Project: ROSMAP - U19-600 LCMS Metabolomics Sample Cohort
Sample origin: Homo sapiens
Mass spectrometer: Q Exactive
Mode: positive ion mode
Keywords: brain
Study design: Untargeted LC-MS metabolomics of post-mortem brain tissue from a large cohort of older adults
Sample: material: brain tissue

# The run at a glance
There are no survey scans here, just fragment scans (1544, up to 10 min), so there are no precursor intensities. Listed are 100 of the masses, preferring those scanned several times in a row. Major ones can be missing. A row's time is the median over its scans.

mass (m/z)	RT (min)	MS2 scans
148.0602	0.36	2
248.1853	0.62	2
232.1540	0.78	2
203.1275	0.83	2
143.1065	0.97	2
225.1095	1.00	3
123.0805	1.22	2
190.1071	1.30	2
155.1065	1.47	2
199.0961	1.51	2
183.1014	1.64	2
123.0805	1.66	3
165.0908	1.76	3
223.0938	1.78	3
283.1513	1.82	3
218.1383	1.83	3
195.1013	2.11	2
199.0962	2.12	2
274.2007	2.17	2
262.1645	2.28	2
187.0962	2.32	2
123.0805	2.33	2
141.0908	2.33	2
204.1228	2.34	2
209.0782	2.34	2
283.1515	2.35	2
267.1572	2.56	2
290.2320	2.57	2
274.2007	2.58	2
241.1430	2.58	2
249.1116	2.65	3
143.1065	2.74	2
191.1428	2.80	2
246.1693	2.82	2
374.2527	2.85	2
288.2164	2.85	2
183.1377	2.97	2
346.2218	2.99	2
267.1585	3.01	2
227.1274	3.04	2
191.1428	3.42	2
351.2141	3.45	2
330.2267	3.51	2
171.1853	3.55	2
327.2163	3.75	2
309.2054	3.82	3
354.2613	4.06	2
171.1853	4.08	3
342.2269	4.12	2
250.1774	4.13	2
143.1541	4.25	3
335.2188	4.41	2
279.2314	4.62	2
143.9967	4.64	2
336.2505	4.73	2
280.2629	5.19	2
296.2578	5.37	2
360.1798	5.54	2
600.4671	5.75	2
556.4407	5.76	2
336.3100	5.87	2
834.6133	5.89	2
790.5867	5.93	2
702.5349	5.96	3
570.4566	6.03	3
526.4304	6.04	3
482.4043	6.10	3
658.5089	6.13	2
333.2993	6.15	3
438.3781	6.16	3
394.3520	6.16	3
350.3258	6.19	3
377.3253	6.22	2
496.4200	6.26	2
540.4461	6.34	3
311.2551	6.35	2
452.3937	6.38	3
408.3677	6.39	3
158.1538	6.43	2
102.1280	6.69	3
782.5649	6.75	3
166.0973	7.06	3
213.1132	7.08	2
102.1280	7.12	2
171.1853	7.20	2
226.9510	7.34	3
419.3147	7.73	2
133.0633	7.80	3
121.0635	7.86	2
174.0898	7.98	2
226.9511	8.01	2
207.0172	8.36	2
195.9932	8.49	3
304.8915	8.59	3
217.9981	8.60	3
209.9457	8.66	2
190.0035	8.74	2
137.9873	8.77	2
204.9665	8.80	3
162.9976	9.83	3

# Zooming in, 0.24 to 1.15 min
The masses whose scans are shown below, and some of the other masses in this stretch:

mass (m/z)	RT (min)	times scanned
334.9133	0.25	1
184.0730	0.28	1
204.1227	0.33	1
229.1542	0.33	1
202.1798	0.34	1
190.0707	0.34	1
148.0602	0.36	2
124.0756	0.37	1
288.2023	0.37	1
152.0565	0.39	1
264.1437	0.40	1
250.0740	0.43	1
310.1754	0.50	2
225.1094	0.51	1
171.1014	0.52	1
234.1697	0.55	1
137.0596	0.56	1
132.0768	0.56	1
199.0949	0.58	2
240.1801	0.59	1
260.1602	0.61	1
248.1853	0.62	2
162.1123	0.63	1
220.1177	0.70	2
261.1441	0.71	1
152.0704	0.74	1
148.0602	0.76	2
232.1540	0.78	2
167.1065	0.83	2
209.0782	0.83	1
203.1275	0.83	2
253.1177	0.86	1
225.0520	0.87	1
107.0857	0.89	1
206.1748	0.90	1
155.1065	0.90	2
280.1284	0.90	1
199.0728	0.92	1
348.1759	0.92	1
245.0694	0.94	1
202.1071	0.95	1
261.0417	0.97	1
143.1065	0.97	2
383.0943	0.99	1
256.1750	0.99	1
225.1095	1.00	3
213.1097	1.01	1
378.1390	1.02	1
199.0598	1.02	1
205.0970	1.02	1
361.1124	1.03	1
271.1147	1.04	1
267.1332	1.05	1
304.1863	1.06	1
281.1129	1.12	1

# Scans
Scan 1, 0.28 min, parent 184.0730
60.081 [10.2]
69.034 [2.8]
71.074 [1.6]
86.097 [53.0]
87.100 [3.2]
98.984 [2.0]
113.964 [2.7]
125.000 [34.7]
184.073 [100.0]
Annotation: C5H15NO4P, seen as [M]+. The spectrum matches Phosphocholine, C[N+](C)(C)CCOP(=O)(O)O (MSI level 2).
Annotated peaks: 60.081 = C3H10N+ protonated trimethylamine | 86.097 = C5H12N+ | 98.984 = H4O4P+ | 125.000 = C2H6O4P+ | 184.073 = C5H15NO4P+ precursor

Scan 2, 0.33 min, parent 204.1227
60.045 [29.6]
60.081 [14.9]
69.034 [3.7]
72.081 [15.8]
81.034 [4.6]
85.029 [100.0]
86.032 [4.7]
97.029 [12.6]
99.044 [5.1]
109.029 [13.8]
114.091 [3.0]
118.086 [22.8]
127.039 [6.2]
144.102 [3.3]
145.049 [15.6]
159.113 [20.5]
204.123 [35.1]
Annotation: Ion formula C9H18NO4+; adduct and structure open.
Annotated peaks: 60.045 = C2H6NO+ | 60.081 = C3H10N+ | 72.081 = C4H10N+ | 81.034 = C5H5O+ | 85.029 = C4H5O2+ | 97.029 = C5H5O2+ | 99.044 = C5H7O2+ | 109.029 = C6H5O2+ | 118.086 = C5H12NO2+ | 127.039 = C6H7O3+ | 145.049 = C6H9O4+ | 204.123 = C9H18NO4+ precursor

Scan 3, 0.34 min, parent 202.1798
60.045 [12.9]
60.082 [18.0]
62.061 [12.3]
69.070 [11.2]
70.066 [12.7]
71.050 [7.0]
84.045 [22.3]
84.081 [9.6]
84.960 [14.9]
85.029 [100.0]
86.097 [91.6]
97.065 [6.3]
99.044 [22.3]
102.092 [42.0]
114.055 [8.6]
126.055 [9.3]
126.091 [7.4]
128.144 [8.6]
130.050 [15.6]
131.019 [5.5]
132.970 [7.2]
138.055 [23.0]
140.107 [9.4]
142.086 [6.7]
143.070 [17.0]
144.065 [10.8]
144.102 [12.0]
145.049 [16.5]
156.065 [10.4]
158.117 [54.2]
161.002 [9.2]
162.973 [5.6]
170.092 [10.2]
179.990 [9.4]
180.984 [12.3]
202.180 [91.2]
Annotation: Ion formula C11H24NO2+; adduct and structure open.
Annotated peaks: 60.045 = C2H6NO+ | 60.082 = C3H10N+ | 62.061 = C2H8NO+ | 69.070 = C5H9+ | 70.066 = C4H8N+ | 71.050 = C4H7O+ | 84.045 = C4H6NO+ | 84.081 = C5H10N+ | 85.029 = C4H5O2+ | 86.097 = C5H12N+ | 97.065 = C6H9O+ | 99.044 = C5H7O2+ | 102.092 = C5H12NO+ | 128.144 = C8H18N+ | 140.107 = C8H14NO+ | 144.102 = C7H14NO2+ | 158.117 = C8H16NO2+ | 202.180 = C11H24NO2+ precursor

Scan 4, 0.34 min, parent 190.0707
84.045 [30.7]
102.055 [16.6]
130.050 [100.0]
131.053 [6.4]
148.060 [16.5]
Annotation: C7H11NO5, seen as [M+H]+. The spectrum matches N-acetyl-dl-glutamic acid, CC(=O)NC(CCC(=O)O)C(=O)O (MSI level 2).
Annotated peaks: 84.045 = C4H6NO+ | 102.055 = C4H8NO2+ | 130.050 = C5H8NO3+ (piece *CC(NC(C)=O)C(=O)O) | 148.060 = C5H10NO4+

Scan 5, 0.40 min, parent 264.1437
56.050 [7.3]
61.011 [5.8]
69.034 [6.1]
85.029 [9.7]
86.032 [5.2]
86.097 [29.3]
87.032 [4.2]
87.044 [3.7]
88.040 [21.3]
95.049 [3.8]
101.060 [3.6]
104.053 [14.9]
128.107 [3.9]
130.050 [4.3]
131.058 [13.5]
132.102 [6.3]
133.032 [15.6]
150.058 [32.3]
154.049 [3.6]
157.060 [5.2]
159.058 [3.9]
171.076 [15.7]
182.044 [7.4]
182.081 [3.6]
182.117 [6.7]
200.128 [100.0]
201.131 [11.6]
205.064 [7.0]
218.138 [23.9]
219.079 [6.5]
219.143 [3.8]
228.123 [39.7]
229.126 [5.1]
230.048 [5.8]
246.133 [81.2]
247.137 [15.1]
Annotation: C11H22NO6+; most likely C11H21NO6 as [M+H]+. No structure assigned. Likely class: Carboxylic acids and derivatives.
Annotated peaks: 56.050 = C3H6N+ | 69.034 = C4H5O+ | 85.029 = C4H5O2+ | 86.097 = C5H12N+ | 88.040 = C3H6NO2+ | 130.050 = C5H8NO3+ | 132.102 = C6H14NO2+ | 182.117 = C10H16NO2+ | 200.128 = C10H18NO3+ | 218.138 = C10H20NO4+ | 228.123 = C11H18NO4+ | 246.133 = C11H20NO5+
Ranked candidates for C11H21NO6 [M+H]+: 0.14 CC(C)CC(NCC(=O)C(O)C(O)CO)C(=O)O | 0.86 none of these

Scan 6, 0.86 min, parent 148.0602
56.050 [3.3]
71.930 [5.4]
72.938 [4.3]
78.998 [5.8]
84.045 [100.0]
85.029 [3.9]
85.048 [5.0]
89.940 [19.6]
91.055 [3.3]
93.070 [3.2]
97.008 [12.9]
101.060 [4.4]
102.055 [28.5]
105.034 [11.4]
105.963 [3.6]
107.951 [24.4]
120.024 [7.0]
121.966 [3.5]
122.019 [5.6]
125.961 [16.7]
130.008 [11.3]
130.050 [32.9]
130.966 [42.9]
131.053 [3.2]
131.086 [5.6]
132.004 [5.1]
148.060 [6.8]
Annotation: Best structure, with high confidence: glutamic acid, NC(CCC(=O)O)C(=O)O (C5H9NO4, [M+H]+).
Annotated peaks: 84.045 = C4H6NO+ | 102.055 = C4H8NO2+ | 130.050 = C5H8NO3+ | 148.060 = C5H10NO4+ precursor
Ranked candidates for C5H9NO4 [M+H]+: 0.94 glutamic acid, NC(CCC(=O)O)C(=O)O | 0.06 none of these

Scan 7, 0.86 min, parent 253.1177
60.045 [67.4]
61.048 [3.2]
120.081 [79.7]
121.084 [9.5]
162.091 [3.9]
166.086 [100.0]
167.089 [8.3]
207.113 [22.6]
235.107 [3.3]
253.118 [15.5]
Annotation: Ser-phe, C12H16N2O4, [M+H]+, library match (level 2). SMILES NC(CO)C(=O)NC(Cc1ccccc1)C(=O)O.
Annotated peaks: 60.045 = C2H6NO+ | 120.081 = C8H10N+ phenylalanine immonium | 162.091 = C10H12NO+ | 166.086 = C9H12NO2+ (piece *NC(Cc1ccccc1)C(=O)O) | 207.113 = C11H15N2O2+ | 235.107 = C12H15N2O3+ | 253.118 = C12H17N2O4+ precursor

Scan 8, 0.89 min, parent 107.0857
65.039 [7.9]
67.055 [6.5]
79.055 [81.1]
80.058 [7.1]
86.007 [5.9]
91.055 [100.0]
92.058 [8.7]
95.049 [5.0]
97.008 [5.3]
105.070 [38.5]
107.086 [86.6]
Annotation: Ion formula C8H11+; adduct and structure open.
Annotated peaks: 65.039 = C5H5+ | 67.055 = C5H7+ | 79.055 = C6H7+ | 91.055 = C7H7+ | 107.086 = C8H11+ precursor
Ranked candidates for C8H12O [M+H-H2O]+: 0.07 2,5-dimethylcyclohexa-2,4-dien-1-ol, CC1=CC=C(C)C(O)C1 | 0.06 1,5-dimethylcyclohexa-2,4-dien-1-ol, CC1=CC=CC(C)(O)C1 | 0.05 1,4-dimethylcyclohexa-2,4-dien-1-ol, CC1=CCC(C)(O)C=C1 | 0.82 none of these

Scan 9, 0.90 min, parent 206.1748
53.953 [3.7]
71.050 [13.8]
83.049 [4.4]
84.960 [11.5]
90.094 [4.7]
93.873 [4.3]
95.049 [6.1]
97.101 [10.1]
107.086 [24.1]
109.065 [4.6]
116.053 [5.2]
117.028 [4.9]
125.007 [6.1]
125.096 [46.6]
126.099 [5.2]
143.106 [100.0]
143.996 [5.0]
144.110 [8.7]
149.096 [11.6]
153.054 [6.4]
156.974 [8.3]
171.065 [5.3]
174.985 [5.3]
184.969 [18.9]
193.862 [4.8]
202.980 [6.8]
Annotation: C10H24NO3+; most likely C10H20O3 as [M+NH4]+. No structure assigned.
Annotated peaks: 71.050 = C4H7O+ | 83.049 = C5H7O+ | 95.049 = C6H7O+ | 97.101 = C7H13+ | 107.086 = C8H11+ | 109.065 = C7H9O+ | 125.096 = C8H13O+ | 143.106 = C8H15O2+

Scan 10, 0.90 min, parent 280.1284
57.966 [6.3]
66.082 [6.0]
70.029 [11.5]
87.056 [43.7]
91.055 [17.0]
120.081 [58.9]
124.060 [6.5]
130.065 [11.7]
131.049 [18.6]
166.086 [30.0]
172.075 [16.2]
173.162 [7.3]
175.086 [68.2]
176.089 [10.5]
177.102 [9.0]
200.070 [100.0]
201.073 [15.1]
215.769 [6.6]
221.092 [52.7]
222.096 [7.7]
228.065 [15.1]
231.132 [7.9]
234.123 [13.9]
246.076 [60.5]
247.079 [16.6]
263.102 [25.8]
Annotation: [M+H]+, C13H17N3O4, NC(=O)CC(N)C(=O)NC(Cc1ccccc1)C(=O)O, asparaginyl-phenylalanine [level 2].
Annotated peaks: 70.029 = C3H4NO+ | 87.056 = C3H7N2O+ | 91.055 = C7H7+ benzyl/tropylium | 120.081 = C8H10N+ phenylalanine immonium | 130.065 = C9H8N+ | 131.049 = C9H7O+ | 166.086 = C9H12NO2+ (piece *NC(Cc1ccccc1)C(=O)O) | 172.075 = C11H10NO+ | 175.086 = C10H11N2O+ | 177.102 = C10H13N2O+ | 200.070 = C12H10NO2+ | 221.092 = C11H13N2O3+ (piece *C(N)C(=O)NC(Cc1ccccc1)C(=O)O) | 234.123 = C12H16N3O2+ | 263.102 = C13H15N2O4+

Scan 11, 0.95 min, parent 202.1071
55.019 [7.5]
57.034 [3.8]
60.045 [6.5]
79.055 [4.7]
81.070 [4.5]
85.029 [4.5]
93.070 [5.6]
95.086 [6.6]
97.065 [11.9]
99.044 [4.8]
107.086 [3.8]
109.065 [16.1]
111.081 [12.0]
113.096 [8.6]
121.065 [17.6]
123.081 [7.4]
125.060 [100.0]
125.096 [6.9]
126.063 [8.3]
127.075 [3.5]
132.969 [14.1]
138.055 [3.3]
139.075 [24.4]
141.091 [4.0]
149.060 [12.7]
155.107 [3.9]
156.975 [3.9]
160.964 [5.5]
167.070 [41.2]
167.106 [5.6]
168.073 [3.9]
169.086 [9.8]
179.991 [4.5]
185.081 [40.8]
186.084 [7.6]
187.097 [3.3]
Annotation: Ion formula C9H16NO4+; adduct and structure open.
Annotated peaks: 55.019 = C3H3O+ | 79.055 = C6H7+ | 81.070 = C6H9+ | 85.029 = C4H5O2+ | 93.070 = C7H9+ | 95.086 = C7H11+ | 97.065 = C6H9O+ | 99.044 = C5H7O2+ | 109.065 = C7H9O+ | 111.081 = C7H11O+ | 113.096 = C7H13O+ | 121.065 = C8H9O+ | 123.081 = C8H11O+ | 125.060 = C7H9O2+ | 125.096 = C8H13O+ | 139.075 = C8H11O2+ | 141.091 = C8H13O2+ | 149.060 = C9H9O2+ | 167.070 = C9H11O3+ | 185.081 = C9H13O4+

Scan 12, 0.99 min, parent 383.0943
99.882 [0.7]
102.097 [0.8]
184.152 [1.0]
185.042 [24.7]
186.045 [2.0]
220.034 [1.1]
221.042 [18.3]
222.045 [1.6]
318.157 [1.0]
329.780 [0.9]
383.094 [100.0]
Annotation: Likely Benzoic acid + 1O, 2MeO, O-Hex, COc1cc(C(=O)OC2OC(CO)C(O)C(O)C2O)cc(OC)c1O or a close isomer (C15H20O10, [M+Na]+).
Annotated peaks: 185.042 = C6H10NaO5+ | 221.042 = C9H10NaO5+ | 383.094 = C15H20NaO10+ precursor
Ranked candidates for C15H20O10 [M+Na]+: 0.13 Benzoic acid + 1O, 2MeO, O-Hex, COc1cc(C(=O)OC2OC(CO)C(O)C(O)C2O)cc(OC)c1O | 0.04 Glucosyringic acid, COc1cc(C(=O)O)cc(OC)c1OC1OC(CO)C(O)C(O)C1O | 0.83 none of these

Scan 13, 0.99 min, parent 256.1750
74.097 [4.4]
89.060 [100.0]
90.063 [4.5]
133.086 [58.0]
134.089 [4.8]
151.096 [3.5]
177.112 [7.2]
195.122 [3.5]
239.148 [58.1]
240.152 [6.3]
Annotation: Best structure, with high confidence: pentaethylene glycol, OCCOCCOCCOCCOCCO (C10H22O6, [M+NH4]+).
Annotated peaks: 89.060 = C4H9O2+ (piece *CCOCCO) | 133.086 = C6H13O3+ (piece *CCOCCOCCO) | 177.112 = C8H17O4+ (piece *CCOCCOCCOCCO) | 239.148 = C10H23O6+
Ranked candidates for C10H22O6 [M+NH4]+: 0.91 pentaethylene glycol, OCCOCCOCCOCCOCCO | 0.09 none of these

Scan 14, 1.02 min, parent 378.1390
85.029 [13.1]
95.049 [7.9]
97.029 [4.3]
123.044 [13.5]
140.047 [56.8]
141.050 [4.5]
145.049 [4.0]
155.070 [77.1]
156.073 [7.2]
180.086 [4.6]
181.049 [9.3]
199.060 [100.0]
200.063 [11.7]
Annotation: Appears at about the same time as scan 12, and the two masses fit one molecule, C15H20O10, as [M+Na]+ there and [M+NH4]+ here. Going by this scan only: [M+NH4]+ of C15H20O10: Glucosyringic acid, COc1cc(C(=O)O)cc(OC)c1OC1OC(CO)C(O)C(O)C1O, or an isomer much like it.
Annotated peaks: 85.029 = C4H5O2+ | 95.049 = C6H7O+ | 97.029 = C5H5O2+ | 123.044 = C7H7O2+ | 140.047 = C7H8O3+• | 155.070 = C8H11O3+ | 180.086 = C6H14NO5+ | 181.049 = C9H9O4+ | 199.060 = C9H11O5+
Ranked candidates for C15H20O10 [M+NH4]+: 0.40 Glucosyringic acid, COc1cc(C(=O)O)cc(OC)c1OC1OC(CO)C(O)C(O)C1O | 0.12 Benzoic acid + 1O, 2MeO, O-Hex, COc1cc(C(=O)OC2OC(CO)C(O)C(O)C2O)cc(OC)c1O | 0.48 none of these

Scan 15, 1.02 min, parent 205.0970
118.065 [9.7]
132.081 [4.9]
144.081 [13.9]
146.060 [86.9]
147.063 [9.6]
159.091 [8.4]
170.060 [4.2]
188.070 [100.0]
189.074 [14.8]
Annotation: Neutral formula C11H12N2O2 ([M+H]+); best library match Tryptophan, SMILES NC(Cc1c[nH]c2ccccc12)C(=O)O. Ambiguous: O=C(O)CNCc1c[nH]c2ccccc12 fits too.
Annotated peaks: 118.065 = C8H8N+ | 132.081 = C9H10N+ | 144.081 = C10H10N+ | 146.060 = C9H8NO+ | 159.091 = C10H11N2+ | 170.060 = C11H8NO+ | 188.070 = C11H10NO2+

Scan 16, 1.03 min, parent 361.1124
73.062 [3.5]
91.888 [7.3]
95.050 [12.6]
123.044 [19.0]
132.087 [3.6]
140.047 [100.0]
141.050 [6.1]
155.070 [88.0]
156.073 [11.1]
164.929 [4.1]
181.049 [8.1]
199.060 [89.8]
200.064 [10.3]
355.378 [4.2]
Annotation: Appears at about the same time as scan 12, and together they fit one molecule, C15H20O10, as [M+Na]+ there and [M+H]+ here. So this ion is probably C15H21O10+.
Annotated peaks: 95.050 = C6H7O+ | 123.044 = C7H7O2+ | 140.047 = C7H8O3+• | 155.070 = C8H11O3+ | 181.049 = C9H9O4+ | 199.060 = C9H11O5+

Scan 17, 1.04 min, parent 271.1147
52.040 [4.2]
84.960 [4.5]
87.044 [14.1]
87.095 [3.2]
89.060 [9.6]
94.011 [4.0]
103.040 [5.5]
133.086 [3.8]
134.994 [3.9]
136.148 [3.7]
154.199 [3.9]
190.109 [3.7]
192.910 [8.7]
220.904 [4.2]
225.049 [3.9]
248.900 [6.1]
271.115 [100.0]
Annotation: Ion formula probably C11H20NaO6+. This ion alone may not settle the call.

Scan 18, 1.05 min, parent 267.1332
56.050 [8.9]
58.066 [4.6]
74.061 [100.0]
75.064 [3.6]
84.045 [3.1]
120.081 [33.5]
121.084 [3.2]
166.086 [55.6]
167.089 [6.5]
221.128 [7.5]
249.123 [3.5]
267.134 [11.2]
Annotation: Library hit: H-Thr-Phe-OH; C13H18N2O4; [M+H]+; CC(O)C(N)C(=O)NC(Cc1ccccc1)C(=O)O.
Annotated peaks: 56.050 = C3H6N+ | 58.066 = C3H8N+ | 74.061 = C3H8NO+ | 84.045 = C4H6NO+ | 120.081 = C8H10N+ phenylalanine immonium | 166.086 = C9H12NO2+ (piece *NC(Cc1ccccc1)C(=O)O) | 221.128 = C12H17N2O2+ | 249.123 = C13H17N2O3+ | 267.134 = C13H19N2O4+ precursor

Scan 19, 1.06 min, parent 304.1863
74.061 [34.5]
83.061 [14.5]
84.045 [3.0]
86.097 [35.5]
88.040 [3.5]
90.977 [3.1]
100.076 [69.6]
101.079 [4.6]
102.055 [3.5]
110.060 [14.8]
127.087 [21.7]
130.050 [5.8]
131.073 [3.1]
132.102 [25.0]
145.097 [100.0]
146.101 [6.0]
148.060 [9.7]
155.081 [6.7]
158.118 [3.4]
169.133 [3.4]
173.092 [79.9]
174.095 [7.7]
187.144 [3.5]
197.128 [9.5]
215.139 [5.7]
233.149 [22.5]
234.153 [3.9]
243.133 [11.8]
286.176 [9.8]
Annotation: C13H26N3O5+; most likely C13H25N3O5 as [M+H]+. No structure assigned.
Annotated peaks: 74.061 = C3H8NO+ | 83.061 = C4H7N2+ | 86.097 = C5H12N+ | 100.076 = C5H10NO+ | 110.060 = C6H8NO+ | 127.087 = C6H11N2O+ | 130.050 = C5H8NO3+ | 132.102 = C6H14NO2+ | 145.097 = C6H13N2O2+ | 148.060 = C5H10NO4+ | 155.081 = C7H11N2O2+ | 173.092 = C7H13N2O3+ | 197.128 = C10H17N2O2+ | 215.139 = C10H19N2O3+ | 233.149 = C10H21N2O4+ | 243.133 = C11H19N2O4+ | 286.176 = C13H24N3O4+
Ranked candidates for C13H25N3O5 [M+H]+: 0.11 Ala-Thr-Leu, CC(C)CC(NC(=O)C(NC(=O)C(C)N)C(C)O)C(=O)O | 0.06 Thr-Ala-Leu, CC(C)CC(NC(=O)C(C)NC(=O)C(N)C(C)O)C(=O)O | 0.04 Ala-Thr-Ile, CCC(C)C(NC(=O)C(NC(=O)C(C)N)C(C)O)C(=O)O | 0.79 none of these

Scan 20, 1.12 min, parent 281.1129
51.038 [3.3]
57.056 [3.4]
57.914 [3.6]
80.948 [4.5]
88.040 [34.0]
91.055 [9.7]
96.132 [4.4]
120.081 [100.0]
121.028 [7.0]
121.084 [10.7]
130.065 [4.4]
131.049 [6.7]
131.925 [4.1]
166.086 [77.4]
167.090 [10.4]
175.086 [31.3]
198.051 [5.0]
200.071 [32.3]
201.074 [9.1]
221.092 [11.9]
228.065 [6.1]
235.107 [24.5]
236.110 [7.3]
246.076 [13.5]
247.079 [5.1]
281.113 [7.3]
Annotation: [M+H]+, C13H16N2O5, NC(CC(=O)O)C(=O)NC(Cc1ccccc1)C(=O)O, Asp-Phe [level 2].
Annotated peaks: 88.040 = C3H6NO2+ | 91.055 = C7H7+ benzyl/tropylium | 120.081 = C8H10N+ phenylalanine immonium | 130.065 = C9H8N+ | 131.049 = C9H7O+ | 166.086 = C9H12NO2+ (piece *NC(Cc1ccccc1)C(=O)O) | 175.086 = C10H11N2O+ | 200.071 = C12H10NO2+ | 221.092 = C11H13N2O3+ (piece *C(N)C(=O)NC(Cc1ccccc1)C(=O)O) | 235.107 = C12H15N2O3+ | 246.076 = C13H12NO4+ | 281.113 = C13H17N2O5+ precursor

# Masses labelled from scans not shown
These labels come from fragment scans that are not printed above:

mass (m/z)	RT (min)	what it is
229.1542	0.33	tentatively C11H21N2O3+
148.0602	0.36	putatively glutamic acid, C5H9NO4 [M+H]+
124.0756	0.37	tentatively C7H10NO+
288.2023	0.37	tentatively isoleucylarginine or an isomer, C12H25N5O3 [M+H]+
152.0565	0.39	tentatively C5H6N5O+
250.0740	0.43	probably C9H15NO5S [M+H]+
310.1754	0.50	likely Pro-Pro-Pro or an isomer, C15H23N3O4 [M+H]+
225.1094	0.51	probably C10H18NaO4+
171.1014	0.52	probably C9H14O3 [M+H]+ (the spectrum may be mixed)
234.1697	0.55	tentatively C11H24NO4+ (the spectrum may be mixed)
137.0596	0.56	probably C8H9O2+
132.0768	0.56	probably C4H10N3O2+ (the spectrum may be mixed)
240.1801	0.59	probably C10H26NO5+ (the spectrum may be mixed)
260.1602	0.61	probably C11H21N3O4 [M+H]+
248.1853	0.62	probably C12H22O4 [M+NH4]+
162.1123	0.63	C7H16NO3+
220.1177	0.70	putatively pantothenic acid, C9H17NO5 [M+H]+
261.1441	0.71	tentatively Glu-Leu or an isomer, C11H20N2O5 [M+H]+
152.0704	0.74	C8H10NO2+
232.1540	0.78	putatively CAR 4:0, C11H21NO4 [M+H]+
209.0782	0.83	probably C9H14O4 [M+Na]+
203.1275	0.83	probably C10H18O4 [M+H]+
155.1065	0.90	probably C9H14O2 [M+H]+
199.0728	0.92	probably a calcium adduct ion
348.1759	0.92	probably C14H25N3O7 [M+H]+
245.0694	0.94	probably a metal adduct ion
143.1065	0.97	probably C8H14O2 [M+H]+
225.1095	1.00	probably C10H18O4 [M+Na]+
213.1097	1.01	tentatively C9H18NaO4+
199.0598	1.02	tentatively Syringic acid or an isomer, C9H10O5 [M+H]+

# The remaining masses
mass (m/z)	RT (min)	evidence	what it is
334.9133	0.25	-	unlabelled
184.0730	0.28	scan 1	putatively Phosphocholine, C5H15NO4P [M]+
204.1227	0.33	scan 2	C9H18NO4+
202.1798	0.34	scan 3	C11H24NO2+
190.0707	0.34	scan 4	putatively N-acetyl-dl-glutamic acid, C7H11NO5 [M+H]+
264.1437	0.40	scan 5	probably C11H21NO6 [M+H]+
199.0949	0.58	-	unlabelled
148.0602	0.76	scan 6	glutamic acid, C5H9NO4 [M+H]+
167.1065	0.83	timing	probably [M+H-2H2O]+ of the molecule that gives 203.1275 (C10H18O4)
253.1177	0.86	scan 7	putatively Ser-phe, C12H16N2O4 [M+H]+
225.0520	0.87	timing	probably [M+K]+ of the molecule that gives 209.0782 (C9H14O4)
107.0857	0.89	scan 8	C8H11+
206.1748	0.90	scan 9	probably C10H20O3 [M+NH4]+
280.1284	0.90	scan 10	putatively asparaginyl-phenylalanine, C13H17N3O4 [M+H]+
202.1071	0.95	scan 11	C9H16NO4+
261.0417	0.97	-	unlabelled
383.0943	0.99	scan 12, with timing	likely Benzoic acid + 1O, 2MeO, O-Hex or an isomer, C15H20O10 [M+Na]+, though it may just be [M+Na]+ of the molecule that gives 378.1390 (Glucosyringic acid or an isomer)
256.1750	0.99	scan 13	pentaethylene glycol, C10H22O6 [M+NH4]+, usually a lab contaminant
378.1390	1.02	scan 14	Glucosyringic acid or an isomer, C15H20O10 [M+NH4]+
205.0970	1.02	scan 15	putatively Tryptophan or an isomer, C11H12N2O2 [M+H]+
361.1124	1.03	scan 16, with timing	probably [M+H]+ of the molecule that gives 378.1390 (Glucosyringic acid or an isomer)
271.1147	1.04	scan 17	tentatively C11H20NaO6+
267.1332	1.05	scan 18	putatively H-Thr-Phe-OH, C13H18N2O4 [M+H]+
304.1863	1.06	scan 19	probably C13H25N3O5 [M+H]+
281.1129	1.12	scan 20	putatively Asp-Phe, C13H16N2O5 [M+H]+

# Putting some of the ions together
- At 0.83 min, 2 masses probably come from one molecule, C9H14O4: 209.0782 [M+Na]+ and 225.0520 [M+K]+.
- At 0.83 min, 2 masses probably come from one molecule, C10H18O4: 203.1275 [M+H]+ and 167.1065 [M+H-2H2O]+.
- At 1.02 min, 2 masses probably come from one molecule, Glucosyringic acid or an isomer (C15H20O10): 378.1390 [M+NH4]+ and 361.1124 [M+H]+.